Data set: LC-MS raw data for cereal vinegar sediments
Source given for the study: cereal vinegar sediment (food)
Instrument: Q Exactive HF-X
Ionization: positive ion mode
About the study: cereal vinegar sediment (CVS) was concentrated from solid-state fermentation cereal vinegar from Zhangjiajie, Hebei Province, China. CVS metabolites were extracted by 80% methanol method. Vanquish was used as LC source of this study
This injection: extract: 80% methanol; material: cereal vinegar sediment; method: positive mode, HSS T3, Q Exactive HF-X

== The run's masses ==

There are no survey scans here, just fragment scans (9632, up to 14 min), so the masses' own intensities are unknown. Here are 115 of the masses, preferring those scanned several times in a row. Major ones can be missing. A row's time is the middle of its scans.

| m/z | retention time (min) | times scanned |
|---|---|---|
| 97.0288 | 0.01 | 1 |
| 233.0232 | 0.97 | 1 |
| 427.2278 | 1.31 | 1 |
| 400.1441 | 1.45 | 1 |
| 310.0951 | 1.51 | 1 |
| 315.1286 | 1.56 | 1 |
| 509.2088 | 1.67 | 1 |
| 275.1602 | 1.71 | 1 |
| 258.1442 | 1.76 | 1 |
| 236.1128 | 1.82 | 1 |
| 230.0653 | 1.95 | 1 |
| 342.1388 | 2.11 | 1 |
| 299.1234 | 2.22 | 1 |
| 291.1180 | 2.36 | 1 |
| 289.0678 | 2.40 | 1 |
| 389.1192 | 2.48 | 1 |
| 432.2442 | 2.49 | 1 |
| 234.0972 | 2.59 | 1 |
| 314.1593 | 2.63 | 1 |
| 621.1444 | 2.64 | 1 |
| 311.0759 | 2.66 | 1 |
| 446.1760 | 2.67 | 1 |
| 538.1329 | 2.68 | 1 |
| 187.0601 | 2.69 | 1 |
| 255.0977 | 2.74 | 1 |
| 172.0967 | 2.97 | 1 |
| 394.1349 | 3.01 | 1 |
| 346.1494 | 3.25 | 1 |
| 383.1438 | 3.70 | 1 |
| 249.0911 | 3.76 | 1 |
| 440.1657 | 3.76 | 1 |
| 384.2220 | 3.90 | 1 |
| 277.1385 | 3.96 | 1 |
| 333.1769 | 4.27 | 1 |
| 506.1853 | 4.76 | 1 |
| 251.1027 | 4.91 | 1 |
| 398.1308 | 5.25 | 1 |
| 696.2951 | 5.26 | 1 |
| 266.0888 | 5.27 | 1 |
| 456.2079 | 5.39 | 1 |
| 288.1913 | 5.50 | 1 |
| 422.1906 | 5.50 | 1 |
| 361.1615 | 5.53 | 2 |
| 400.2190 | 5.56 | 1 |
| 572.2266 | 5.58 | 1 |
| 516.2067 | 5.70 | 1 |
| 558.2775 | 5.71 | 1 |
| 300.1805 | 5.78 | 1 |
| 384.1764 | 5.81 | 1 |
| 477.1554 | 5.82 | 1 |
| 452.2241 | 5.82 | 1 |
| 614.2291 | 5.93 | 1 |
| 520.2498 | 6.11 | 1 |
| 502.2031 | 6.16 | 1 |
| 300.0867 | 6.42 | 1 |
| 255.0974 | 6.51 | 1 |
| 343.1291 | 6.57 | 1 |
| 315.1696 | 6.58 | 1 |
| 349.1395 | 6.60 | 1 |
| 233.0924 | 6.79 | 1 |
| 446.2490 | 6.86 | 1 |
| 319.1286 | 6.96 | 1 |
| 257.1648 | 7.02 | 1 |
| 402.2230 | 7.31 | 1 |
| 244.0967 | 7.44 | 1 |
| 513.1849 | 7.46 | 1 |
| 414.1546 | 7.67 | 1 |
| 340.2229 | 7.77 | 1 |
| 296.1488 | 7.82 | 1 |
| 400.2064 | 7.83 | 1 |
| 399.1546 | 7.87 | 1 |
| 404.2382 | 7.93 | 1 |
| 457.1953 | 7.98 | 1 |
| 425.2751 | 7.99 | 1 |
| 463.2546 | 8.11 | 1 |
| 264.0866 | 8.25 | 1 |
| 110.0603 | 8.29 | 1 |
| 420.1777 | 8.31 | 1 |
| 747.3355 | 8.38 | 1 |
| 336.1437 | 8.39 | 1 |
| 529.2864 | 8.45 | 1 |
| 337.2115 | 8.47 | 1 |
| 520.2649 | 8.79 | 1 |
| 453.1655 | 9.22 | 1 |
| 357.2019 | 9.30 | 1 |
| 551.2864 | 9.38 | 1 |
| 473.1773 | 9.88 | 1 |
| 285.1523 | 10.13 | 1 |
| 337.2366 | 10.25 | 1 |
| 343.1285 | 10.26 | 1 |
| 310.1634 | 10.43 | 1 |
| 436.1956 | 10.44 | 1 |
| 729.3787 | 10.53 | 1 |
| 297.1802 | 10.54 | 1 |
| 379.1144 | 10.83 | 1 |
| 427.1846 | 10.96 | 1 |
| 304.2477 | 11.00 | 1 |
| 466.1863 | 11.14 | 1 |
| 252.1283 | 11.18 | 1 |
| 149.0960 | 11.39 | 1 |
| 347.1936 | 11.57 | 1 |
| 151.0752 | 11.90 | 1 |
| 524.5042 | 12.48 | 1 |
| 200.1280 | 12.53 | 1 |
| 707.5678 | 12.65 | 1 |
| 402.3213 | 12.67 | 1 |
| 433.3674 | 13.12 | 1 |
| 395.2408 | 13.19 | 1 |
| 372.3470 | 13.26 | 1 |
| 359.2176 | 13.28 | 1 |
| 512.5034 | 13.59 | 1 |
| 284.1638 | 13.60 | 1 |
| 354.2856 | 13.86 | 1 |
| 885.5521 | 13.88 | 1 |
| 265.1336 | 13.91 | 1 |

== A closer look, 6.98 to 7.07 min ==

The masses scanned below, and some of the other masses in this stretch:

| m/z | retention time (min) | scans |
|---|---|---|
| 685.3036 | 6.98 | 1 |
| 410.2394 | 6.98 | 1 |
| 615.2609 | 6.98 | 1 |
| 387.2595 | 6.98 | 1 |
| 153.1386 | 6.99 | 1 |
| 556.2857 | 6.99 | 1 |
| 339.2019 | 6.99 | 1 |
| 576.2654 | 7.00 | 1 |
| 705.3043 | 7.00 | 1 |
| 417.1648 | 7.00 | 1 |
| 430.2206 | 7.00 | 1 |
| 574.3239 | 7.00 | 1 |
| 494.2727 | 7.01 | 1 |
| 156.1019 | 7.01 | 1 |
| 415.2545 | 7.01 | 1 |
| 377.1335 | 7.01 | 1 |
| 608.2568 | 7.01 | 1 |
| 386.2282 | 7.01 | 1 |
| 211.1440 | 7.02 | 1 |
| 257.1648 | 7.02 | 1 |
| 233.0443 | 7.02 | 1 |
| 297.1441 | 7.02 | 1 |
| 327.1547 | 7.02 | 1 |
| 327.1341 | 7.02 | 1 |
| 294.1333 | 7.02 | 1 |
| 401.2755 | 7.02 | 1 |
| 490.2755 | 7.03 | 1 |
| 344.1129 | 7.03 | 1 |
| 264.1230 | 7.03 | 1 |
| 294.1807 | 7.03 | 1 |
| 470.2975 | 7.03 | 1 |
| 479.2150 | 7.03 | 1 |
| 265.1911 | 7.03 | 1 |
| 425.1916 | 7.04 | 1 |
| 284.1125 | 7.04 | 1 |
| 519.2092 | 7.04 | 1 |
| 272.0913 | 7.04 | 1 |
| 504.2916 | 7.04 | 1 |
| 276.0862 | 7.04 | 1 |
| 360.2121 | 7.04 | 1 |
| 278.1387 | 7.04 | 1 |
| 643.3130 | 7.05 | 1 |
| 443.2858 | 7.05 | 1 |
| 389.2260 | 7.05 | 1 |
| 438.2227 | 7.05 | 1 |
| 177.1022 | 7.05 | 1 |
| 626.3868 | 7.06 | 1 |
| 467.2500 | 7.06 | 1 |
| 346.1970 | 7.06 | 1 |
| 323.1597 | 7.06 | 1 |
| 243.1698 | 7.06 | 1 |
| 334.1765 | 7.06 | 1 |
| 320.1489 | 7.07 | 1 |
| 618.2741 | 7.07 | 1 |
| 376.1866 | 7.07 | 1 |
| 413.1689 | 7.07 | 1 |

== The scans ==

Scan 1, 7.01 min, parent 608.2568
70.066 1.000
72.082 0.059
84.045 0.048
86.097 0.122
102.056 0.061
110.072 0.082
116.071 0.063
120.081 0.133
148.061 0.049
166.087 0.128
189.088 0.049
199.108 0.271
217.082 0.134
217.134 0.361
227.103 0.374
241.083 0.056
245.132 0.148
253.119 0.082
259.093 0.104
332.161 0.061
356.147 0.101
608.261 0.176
Likely formula C27H37N5O11 ([M+H]+, ion C27H38N5O11+). Likely class: Polypeptides.
Peaks: 70.066 C4H8N+; 72.082 C4H10N+; 84.045 C4H6NO+; 86.097 C5H12N+; 102.056 C4H8NO2+; 110.072 C5H8N3+; 116.071 C5H10NO2+; 120.081 C8H10N+; 148.061 C5H10NO4+; 166.087 C9H12NO2+; 189.088 C7H13N2O4+; 199.108 C9H15N2O3+; 217.082 C8H13N2O5+; 217.134 C13H17N2O+; 227.103 C10H15N2O4+; 241.083 C10H13N2O5+; 253.119 C12H17N2O4+; 259.093 C10H15N2O6+; 332.161 C17H22N3O4+; 356.147 C15H22N3O7+; 608.261 C27H38N5O11+ (precursor)

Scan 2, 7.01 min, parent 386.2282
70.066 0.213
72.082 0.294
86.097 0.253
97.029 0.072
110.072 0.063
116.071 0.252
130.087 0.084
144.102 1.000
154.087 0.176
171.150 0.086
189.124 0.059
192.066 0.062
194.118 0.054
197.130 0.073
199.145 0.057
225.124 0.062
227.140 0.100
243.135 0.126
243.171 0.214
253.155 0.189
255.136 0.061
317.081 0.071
Likely formula C18H31N3O6 ([M+H]+, ion C18H32N3O6+).
Peaks: 70.066 C4H8N+; 72.082 C4H10N+; 86.097 C5H12N+; 97.029 C5H5O2+; 110.072 C5H8N3+; 116.071 C5H10NO2+; 130.087 C6H12NO2+; 144.102 C7H14NO2+; 154.087 C8H12NO2+; 171.150 C9H19N2O+; 189.124 C8H17N2O3+; 192.066 C10H10NO3+; 194.118 C11H16NO2+; 197.130 C10H17N2O2+; 199.145 C10H19N2O2+; 225.124 C11H17N2O3+; 227.140 C11H19N2O3+; 243.135 C11H19N2O4+; 243.171 C12H23N2O3+; 253.155 C13H21N2O3+; 255.136 C12H19N2O4+

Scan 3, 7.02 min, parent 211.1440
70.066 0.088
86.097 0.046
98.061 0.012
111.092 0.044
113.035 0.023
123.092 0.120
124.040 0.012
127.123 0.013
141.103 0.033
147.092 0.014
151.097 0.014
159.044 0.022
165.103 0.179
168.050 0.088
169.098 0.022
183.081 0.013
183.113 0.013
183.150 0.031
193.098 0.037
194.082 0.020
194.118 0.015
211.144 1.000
Likely formula C11H18N2O2 ([M+H]+, ion C11H19N2O2+).
Peaks: 70.066 C4H8N+; 86.097 C5H12N+; 98.061 C5H8NO+; 111.092 C6H11N2+; 113.035 C4H5N2O2+ (loss of C7H14); 123.092 C7H11N2+ (loss of C4H8O2); 124.040 C6H6NO2+ (loss of C5H13N); 127.123 C7H15N2+ (loss of C4H4O2); 141.103 C7H13N2O+ (loss of C4H6O); 147.092 C9H11N2+; 165.103 C9H13N2O+ (loss of C2H6O); 169.098 C8H13N2O2+ (loss of C3H6); 183.113 C9H15N2O2+ (loss of C2H4); 183.150 C10H19N2O+ (loss of CO); 194.118 C11H16NO2+ (loss of NH3); 211.144 C11H19N2O2+ (precursor)

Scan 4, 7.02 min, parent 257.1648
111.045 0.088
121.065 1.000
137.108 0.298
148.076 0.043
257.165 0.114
The ion is C16H21N2O+.
Peaks: 121.065 C8H9O+; 137.108 C8H13N2+; 148.076 C9H10NO+; 257.165 C16H21N2O+ (precursor)

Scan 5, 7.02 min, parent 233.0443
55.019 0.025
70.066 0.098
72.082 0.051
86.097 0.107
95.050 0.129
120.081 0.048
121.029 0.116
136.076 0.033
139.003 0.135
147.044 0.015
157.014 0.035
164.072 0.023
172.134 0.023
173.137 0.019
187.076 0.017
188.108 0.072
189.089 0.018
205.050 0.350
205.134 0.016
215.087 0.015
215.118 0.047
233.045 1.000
Mass differences fit CO to 205.050. Fragments with one fitting formula: 95.050 C6H7O+, 72.082 C4H10N+, 70.066 C4H8N+, 55.019 C3H3O+. Often a marker: 70.066 (proline immonium); isomers are possible.

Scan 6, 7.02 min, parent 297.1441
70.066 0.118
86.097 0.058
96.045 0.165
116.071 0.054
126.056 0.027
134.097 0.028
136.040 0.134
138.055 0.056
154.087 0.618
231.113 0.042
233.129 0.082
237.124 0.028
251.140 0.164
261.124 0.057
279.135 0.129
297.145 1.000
The ion is C14H21N2O5+.
Peaks: 70.066 C4H8N+; 86.097 C5H12N+; 96.045 C5H6NO+; 116.071 C5H10NO2+; 126.056 C6H8NO2+; 134.097 C9H12N+; 136.040 C7H6NO2+; 138.055 C7H8NO2+; 154.087 C8H12NO2+; 231.113 C13H15N2O2+; 233.129 C13H17N2O2+ (loss of CH2O2 + H2O); 237.124 C12H17N2O3+ (loss of C2H4O2); 251.140 C13H19N2O3+ (loss of CH2O2); 261.124 C14H17N2O3+ (loss of 2 H2O); 279.135 C14H19N2O4+ (loss of H2O); 297.145 C14H21N2O5+ (precursor)

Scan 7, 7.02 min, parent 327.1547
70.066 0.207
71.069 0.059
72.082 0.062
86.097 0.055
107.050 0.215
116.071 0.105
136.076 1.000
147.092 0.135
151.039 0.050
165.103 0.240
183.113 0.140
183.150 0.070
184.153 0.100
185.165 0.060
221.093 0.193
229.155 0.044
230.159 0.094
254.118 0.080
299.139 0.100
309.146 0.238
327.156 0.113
Likely formula C15H22N2O6 ([M+H]+, ion C15H23N2O6+).
Peaks: 70.066 C4H8N+; 72.082 C4H10N+; 86.097 C5H12N+; 107.050 C7H7O+; 116.071 C5H10NO2+; 136.076 C8H10NO+; 147.092 C9H11N2+; 151.039 C8H7O3+; 165.103 C9H13N2O+; 183.113 C9H15N2O2+; 183.150 C10H19N2O+; 221.093 C11H13N2O3+; 229.155 C11H21N2O3+ (loss of C4H2O3); 309.146 C15H21N2O5+ (loss of H2O); 327.156 C15H23N2O6+ (precursor)

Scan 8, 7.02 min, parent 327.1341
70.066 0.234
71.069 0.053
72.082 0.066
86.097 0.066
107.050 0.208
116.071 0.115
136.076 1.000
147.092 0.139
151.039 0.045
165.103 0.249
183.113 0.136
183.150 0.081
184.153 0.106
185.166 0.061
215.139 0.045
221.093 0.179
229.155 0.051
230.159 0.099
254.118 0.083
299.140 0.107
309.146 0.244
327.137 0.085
Candidate ion formulas, none certain: C18H19N2O4+, score 0.52. The first would be C18H18N2O4 as [M+H]+. If C18H19N2O4+: assigned product ions: 299.140 C17H19N2O3+, 254.118 C16H16NO2+, 221.093 C11H13N2O3+, 165.103 C9H13N2O+, 151.039 C8H7O3+, 147.092 C9H11N2+, 136.076 C8H10NO+, 116.071 C5H10NO2+, 107.050 C7H7O+, 86.097 C5H12N+, 72.082 C4H10N+, 70.066 C4H8N+. Mass differences fit CO to 299.140.

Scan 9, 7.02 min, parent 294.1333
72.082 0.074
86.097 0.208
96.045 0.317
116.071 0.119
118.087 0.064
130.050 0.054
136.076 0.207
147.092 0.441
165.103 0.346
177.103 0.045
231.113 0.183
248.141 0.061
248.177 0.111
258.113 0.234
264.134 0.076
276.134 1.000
Best ion formula, uncertain: C15H20NO5+. This ion alone may not settle the call.

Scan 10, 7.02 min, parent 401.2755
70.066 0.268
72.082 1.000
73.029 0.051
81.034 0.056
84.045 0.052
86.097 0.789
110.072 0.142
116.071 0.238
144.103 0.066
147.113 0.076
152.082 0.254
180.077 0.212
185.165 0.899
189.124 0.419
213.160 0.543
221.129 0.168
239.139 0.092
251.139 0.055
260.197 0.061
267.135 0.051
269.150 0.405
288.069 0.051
Likely formula C19H36N4O5 ([M+H]+, ion C19H37N4O5+).
Peaks: 70.066 C4H8N+; 72.082 C4H10N+; 73.029 C3H5O2+; 81.034 C5H5O+; 84.045 C4H6NO+; 86.097 C5H12N+; 110.072 C5H8N3+; 116.071 C5H10NO2+; 144.103 C7H14NO2+; 147.113 C6H15N2O2+; 152.082 C7H10N3O+; 180.077 C8H10N3O2+; 185.165 C10H21N2O+; 189.124 C8H17N2O3+; 213.160 C11H21N2O2+; 239.139 C12H19N2O3+; 260.197 C12H26N3O3+; 269.150 C13H21N2O4+

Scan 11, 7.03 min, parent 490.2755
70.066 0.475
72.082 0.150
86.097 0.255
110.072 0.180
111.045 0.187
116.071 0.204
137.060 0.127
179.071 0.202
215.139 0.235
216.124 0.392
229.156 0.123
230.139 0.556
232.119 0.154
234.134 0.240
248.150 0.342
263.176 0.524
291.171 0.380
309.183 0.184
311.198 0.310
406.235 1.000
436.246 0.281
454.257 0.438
Likely formula C22H39N3O9 ([M+H]+, ion C22H40N3O9+).
Peaks: 70.066 C4H8N+; 72.082 C4H10N+; 86.097 C5H12N+; 110.072 C5H8N3+; 111.045 C6H7O2+; 116.071 C5H10NO2+; 137.060 C8H9O2+; 179.071 C10H11O3+; 215.139 C10H19N2O3+; 216.124 C10H18NO4+; 229.156 C11H21N2O3+; 230.139 C11H20NO4+; 232.119 C10H18NO5+; 234.134 C10H20NO5+; 248.150 C11H22NO5+; 263.176 C15H23N2O2+; 309.183 C16H25N2O4+; 311.198 C16H27N2O4+; 406.235 C21H32N3O5+; 436.246 C22H34N3O6+ (loss of 3 H2O); 454.257 C22H36N3O7+ (loss of 2 H2O)

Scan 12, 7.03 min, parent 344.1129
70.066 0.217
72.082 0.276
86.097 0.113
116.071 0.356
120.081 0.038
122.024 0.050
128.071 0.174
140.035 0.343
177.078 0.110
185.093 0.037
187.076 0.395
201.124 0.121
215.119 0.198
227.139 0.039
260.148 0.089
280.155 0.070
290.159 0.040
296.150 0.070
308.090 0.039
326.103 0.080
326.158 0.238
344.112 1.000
Candidate ion formulas, none certain: C18H18NO6+, score 0.93. The first would be C18H17NO6 as [M+H]+. If C18H18NO6+: peaks explained: 326.103 C18H16NO5+, 187.076 C12H11O2+, 140.035 C6H6NO3+, 128.071 C6H10NO2+, 122.024 C6H4NO2+, 120.081 C8H10N+, 116.071 C5H10NO2+, 72.082 C4H10N+, 70.066 C4H8N+.

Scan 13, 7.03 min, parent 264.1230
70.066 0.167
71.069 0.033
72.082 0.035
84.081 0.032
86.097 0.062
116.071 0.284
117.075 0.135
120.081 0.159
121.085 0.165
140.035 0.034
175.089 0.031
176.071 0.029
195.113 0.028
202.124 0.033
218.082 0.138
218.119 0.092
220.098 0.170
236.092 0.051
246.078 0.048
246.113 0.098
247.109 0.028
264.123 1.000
Likely formula C14H17NO4 ([M+H]+, ion C14H18NO4+). Likely class: Carboxylic acids and derivatives.
Peaks: 70.066 C4H8N+; 72.082 C4H10N+; 84.081 C5H10N+; 86.097 C5H12N+; 116.071 C5H10NO2+; 120.081 C8H10N+; 140.035 C6H6NO3+; 176.071 C10H10NO2+ (loss of C4H8O2); 202.124 C13H16NO+ (loss of CH2O3); 218.082 C12H12NO3+ (loss of C2H6O); 218.119 C13H16NO2+ (loss of CH2O2); 220.098 C12H14NO3+ (loss of C2H4O); 236.092 C12H14NO4+ (loss of C2H4); 264.123 C14H18NO4+ (precursor)

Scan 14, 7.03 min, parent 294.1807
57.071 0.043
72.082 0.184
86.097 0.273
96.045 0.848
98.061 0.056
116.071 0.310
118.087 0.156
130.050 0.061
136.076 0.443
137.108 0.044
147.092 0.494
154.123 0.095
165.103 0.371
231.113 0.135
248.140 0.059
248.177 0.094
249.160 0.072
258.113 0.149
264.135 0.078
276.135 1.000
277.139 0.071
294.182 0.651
Fragments with one fitting formula: 165.103 C9H13N2O+, 154.123 C9H16NO+, 147.092 C9H11N2+, 136.076 C8H10NO+, 130.050 C5H8NO3+, 118.087 C5H12NO2+, 116.071 C5H10NO2+, 98.061 C5H8NO+, 96.045 C5H6NO+, 86.097 C5H12N+, 72.082 C4H10N+. Often a marker: 136.076 (tyrosine immonium), 86.097 (leucine or isoleucine immonium); isomers are possible.

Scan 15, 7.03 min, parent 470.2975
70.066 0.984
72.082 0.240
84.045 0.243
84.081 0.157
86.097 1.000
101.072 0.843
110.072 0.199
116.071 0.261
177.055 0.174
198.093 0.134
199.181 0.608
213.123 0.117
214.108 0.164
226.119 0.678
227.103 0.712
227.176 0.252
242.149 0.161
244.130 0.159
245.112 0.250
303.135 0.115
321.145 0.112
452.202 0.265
Likely formula C22H39N5O6 ([M+H]+, ion C22H40N5O6+).
Peaks: 70.066 C4H8N+; 72.082 C4H10N+; 84.045 C4H6NO+; 84.081 C5H10N+; 86.097 C5H12N+; 101.072 C4H9N2O+; 110.072 C5H8N3+; 116.071 C5H10NO2+; 177.055 C10H9O3+; 199.181 C11H23N2O+; 213.123 C8H15N5O2+•; 214.108 C10H16NO4+; 226.119 C10H16N3O3+; 227.103 C10H15N2O4+; 227.176 C12H23N2O2+; 244.130 C10H18N3O4+

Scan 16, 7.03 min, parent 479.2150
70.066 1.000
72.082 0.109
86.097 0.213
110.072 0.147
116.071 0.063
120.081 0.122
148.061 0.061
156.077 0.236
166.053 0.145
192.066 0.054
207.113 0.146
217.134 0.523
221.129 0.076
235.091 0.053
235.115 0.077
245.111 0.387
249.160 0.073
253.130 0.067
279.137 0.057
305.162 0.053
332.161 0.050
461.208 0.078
Fragments with one fitting formula: 156.077 C6H10N3O2+, 148.061 C5H10NO4+, 120.081 C8H10N+, 116.071 C5H10NO2+, 110.072 C5H8N3+, 86.097 C5H12N+, 72.082 C4H10N+, 70.066 C4H8N+. Often a marker: 86.097 (leucine or isoleucine immonium), 70.066 (proline immonium); isomers are possible.

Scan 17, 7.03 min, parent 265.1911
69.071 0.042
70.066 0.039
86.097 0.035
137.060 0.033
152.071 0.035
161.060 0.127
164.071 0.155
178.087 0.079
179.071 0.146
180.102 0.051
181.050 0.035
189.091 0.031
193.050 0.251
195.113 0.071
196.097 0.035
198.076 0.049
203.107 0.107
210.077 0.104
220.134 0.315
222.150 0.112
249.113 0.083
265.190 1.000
Mass differences fit C2H7N to 220.134. Fragments with one fitting formula: 86.097 C5H12N+, 70.066 C4H8N+, 69.071 C5H9+.

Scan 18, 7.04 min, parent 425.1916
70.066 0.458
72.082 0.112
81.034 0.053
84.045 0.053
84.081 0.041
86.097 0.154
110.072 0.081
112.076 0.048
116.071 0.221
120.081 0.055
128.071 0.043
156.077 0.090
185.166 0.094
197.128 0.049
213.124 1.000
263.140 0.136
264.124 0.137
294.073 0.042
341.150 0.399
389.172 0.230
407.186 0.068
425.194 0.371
Best ion formula, uncertain: C20H29N2O8+. This spectrum alone may not be enough to confirm it.
Peaks: 70.066 C4H8N+; 72.082 C4H10N+; 81.034 C5H5O+; 84.045 C4H6NO+; 84.081 C5H10N+; 86.097 C5H12N+; 112.076 C6H10NO+; 116.071 C5H10NO2+; 120.081 C8H10N+; 128.071 C6H10NO2+; 185.166 C10H21N2O+; 213.124 C10H17N2O3+; 263.140 C14H19N2O3+; 264.124 C14H18NO4+; 341.150 C19H21N2O4+; 389.172 C20H25N2O6+ (loss of 2 H2O); 425.194 C20H29N2O8+ (precursor)

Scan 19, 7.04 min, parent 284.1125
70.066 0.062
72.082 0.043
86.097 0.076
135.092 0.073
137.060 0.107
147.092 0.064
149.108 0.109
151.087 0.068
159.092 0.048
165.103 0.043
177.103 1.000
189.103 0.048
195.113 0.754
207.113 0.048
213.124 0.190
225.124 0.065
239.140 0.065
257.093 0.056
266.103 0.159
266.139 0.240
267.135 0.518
Best ion formula, uncertain: C13H18NO6+. This ion alone may not settle the call. Much of the strong signal is not assigned to this ion.

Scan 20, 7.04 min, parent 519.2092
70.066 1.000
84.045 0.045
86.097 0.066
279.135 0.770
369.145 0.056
Fragments with one fitting formula: 86.097 C5H12N+, 70.066 C4H8N+. Often a marker: 70.066 (proline immonium); isomers are possible.

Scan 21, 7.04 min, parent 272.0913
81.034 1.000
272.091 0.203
Best ion formula, uncertain: C15H14NO4+.
Peaks: 81.034 C5H5O+; 272.091 C15H14NO4+ (precursor)
Ranked candidates for C15H15NO5 [M+H-H2O]+: COC(=O)C1C2C=CC3(CN(Cc4ccco4)C(=O)C13)O2: 12%; none of these: 88%

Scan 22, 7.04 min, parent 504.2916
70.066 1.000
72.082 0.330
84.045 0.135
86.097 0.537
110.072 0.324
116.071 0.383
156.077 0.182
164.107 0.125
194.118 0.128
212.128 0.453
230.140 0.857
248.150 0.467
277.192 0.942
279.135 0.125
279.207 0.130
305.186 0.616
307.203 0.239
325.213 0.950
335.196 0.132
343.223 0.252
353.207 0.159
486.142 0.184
Likely formula C23H41N3O9 ([M+H]+, ion C23H42N3O9+).
Peaks: 70.066 C4H8N+; 72.082 C4H10N+; 84.045 C4H6NO+; 86.097 C5H12N+; 110.072 C5H8N3+; 116.071 C5H10NO2+; 156.077 C6H10N3O2+; 164.107 C10H14NO+; 194.118 C11H16NO2+; 212.128 C11H18NO3+; 230.140 C11H20NO4+; 248.150 C11H22NO5+; 277.192 C16H25N2O2+; 307.203 C17H27N2O3+; 325.213 C17H29N2O4+

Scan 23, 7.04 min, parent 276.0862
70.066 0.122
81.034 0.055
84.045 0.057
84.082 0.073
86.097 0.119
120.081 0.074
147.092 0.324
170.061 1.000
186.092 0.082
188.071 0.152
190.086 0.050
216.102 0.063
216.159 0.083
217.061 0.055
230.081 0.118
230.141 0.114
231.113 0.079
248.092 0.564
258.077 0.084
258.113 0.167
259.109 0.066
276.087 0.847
Best ion formula, uncertain: C14H14NO5+.
Peaks: 70.066 C4H8N+; 81.034 C5H5O+; 84.045 C4H6NO+; 120.081 C8H10N+; 170.061 C11H8NO+; 186.092 C12H12NO+ (loss of C2H2O4); 188.071 C11H10NO2+ (loss of C3H4O3); 230.081 C13H12NO3+ (loss of CH2O2); 248.092 C13H14NO4+ (loss of CO); 258.077 C14H12NO4+ (loss of H2O); 276.087 C14H14NO5+ (precursor)

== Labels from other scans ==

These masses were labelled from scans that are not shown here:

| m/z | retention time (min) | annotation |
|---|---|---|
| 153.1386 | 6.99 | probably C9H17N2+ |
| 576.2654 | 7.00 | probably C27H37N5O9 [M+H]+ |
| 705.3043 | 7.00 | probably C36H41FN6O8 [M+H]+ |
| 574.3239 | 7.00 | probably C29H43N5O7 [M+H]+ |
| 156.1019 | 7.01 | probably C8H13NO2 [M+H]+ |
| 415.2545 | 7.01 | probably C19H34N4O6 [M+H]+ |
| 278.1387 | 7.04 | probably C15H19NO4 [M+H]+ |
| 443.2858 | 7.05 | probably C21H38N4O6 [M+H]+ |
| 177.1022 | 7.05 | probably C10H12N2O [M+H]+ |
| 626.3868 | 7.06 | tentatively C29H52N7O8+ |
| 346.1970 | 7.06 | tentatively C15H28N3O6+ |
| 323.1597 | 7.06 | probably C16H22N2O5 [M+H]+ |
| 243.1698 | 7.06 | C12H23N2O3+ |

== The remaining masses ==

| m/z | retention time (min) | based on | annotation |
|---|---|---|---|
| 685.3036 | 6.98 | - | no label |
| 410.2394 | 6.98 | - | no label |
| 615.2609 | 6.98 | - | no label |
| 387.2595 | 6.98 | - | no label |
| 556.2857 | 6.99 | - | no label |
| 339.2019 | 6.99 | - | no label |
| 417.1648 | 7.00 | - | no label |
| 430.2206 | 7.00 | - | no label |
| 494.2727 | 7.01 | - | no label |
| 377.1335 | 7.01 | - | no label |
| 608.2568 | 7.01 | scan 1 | probably C27H37N5O11 [M+H]+ |
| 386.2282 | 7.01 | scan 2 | probably C18H31N3O6 [M+H]+ |
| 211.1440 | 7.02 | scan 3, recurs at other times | probably C11H18N2O2 [M+H]+ (perhaps background, or a peak's tail) |
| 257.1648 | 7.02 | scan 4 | C16H21N2O+ |
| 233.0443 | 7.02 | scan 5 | no label |
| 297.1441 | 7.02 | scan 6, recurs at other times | C14H21N2O5+ (perhaps background, or a peak's tail) |
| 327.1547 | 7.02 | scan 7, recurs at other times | probably C15H22N2O6 [M+H]+ (perhaps background, or a peak's tail) |
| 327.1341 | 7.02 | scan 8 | no label |
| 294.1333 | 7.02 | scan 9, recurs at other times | tentatively C15H20NO5+ (perhaps background, or a peak's tail) |
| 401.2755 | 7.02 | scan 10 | probably C19H36N4O5 [M+H]+ |
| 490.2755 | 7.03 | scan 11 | probably C22H39N3O9 [M+H]+ |
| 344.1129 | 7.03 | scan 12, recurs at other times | no label (perhaps background, or a peak's tail) |
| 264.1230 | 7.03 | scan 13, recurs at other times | probably C14H17NO4 [M+H]+ (perhaps background, or a peak's tail) |
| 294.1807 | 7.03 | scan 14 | no label |
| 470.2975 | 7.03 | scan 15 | probably C22H39N5O6 [M+H]+ |
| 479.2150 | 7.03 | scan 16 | no label |
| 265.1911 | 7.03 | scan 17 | no label |
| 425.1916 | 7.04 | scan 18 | tentatively C20H29N2O8+ |
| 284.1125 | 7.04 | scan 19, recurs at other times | tentatively C13H18NO6+ (the spectrum may be mixed) (perhaps background, or a peak's tail) |
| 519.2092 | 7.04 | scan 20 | no label |
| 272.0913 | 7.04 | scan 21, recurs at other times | tentatively C15H14NO4+ (perhaps background, or a peak's tail) |
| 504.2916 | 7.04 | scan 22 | probably C23H41N3O9 [M+H]+ |
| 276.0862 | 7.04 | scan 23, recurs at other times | tentatively C14H14NO5+ (perhaps background, or a peak's tail) |
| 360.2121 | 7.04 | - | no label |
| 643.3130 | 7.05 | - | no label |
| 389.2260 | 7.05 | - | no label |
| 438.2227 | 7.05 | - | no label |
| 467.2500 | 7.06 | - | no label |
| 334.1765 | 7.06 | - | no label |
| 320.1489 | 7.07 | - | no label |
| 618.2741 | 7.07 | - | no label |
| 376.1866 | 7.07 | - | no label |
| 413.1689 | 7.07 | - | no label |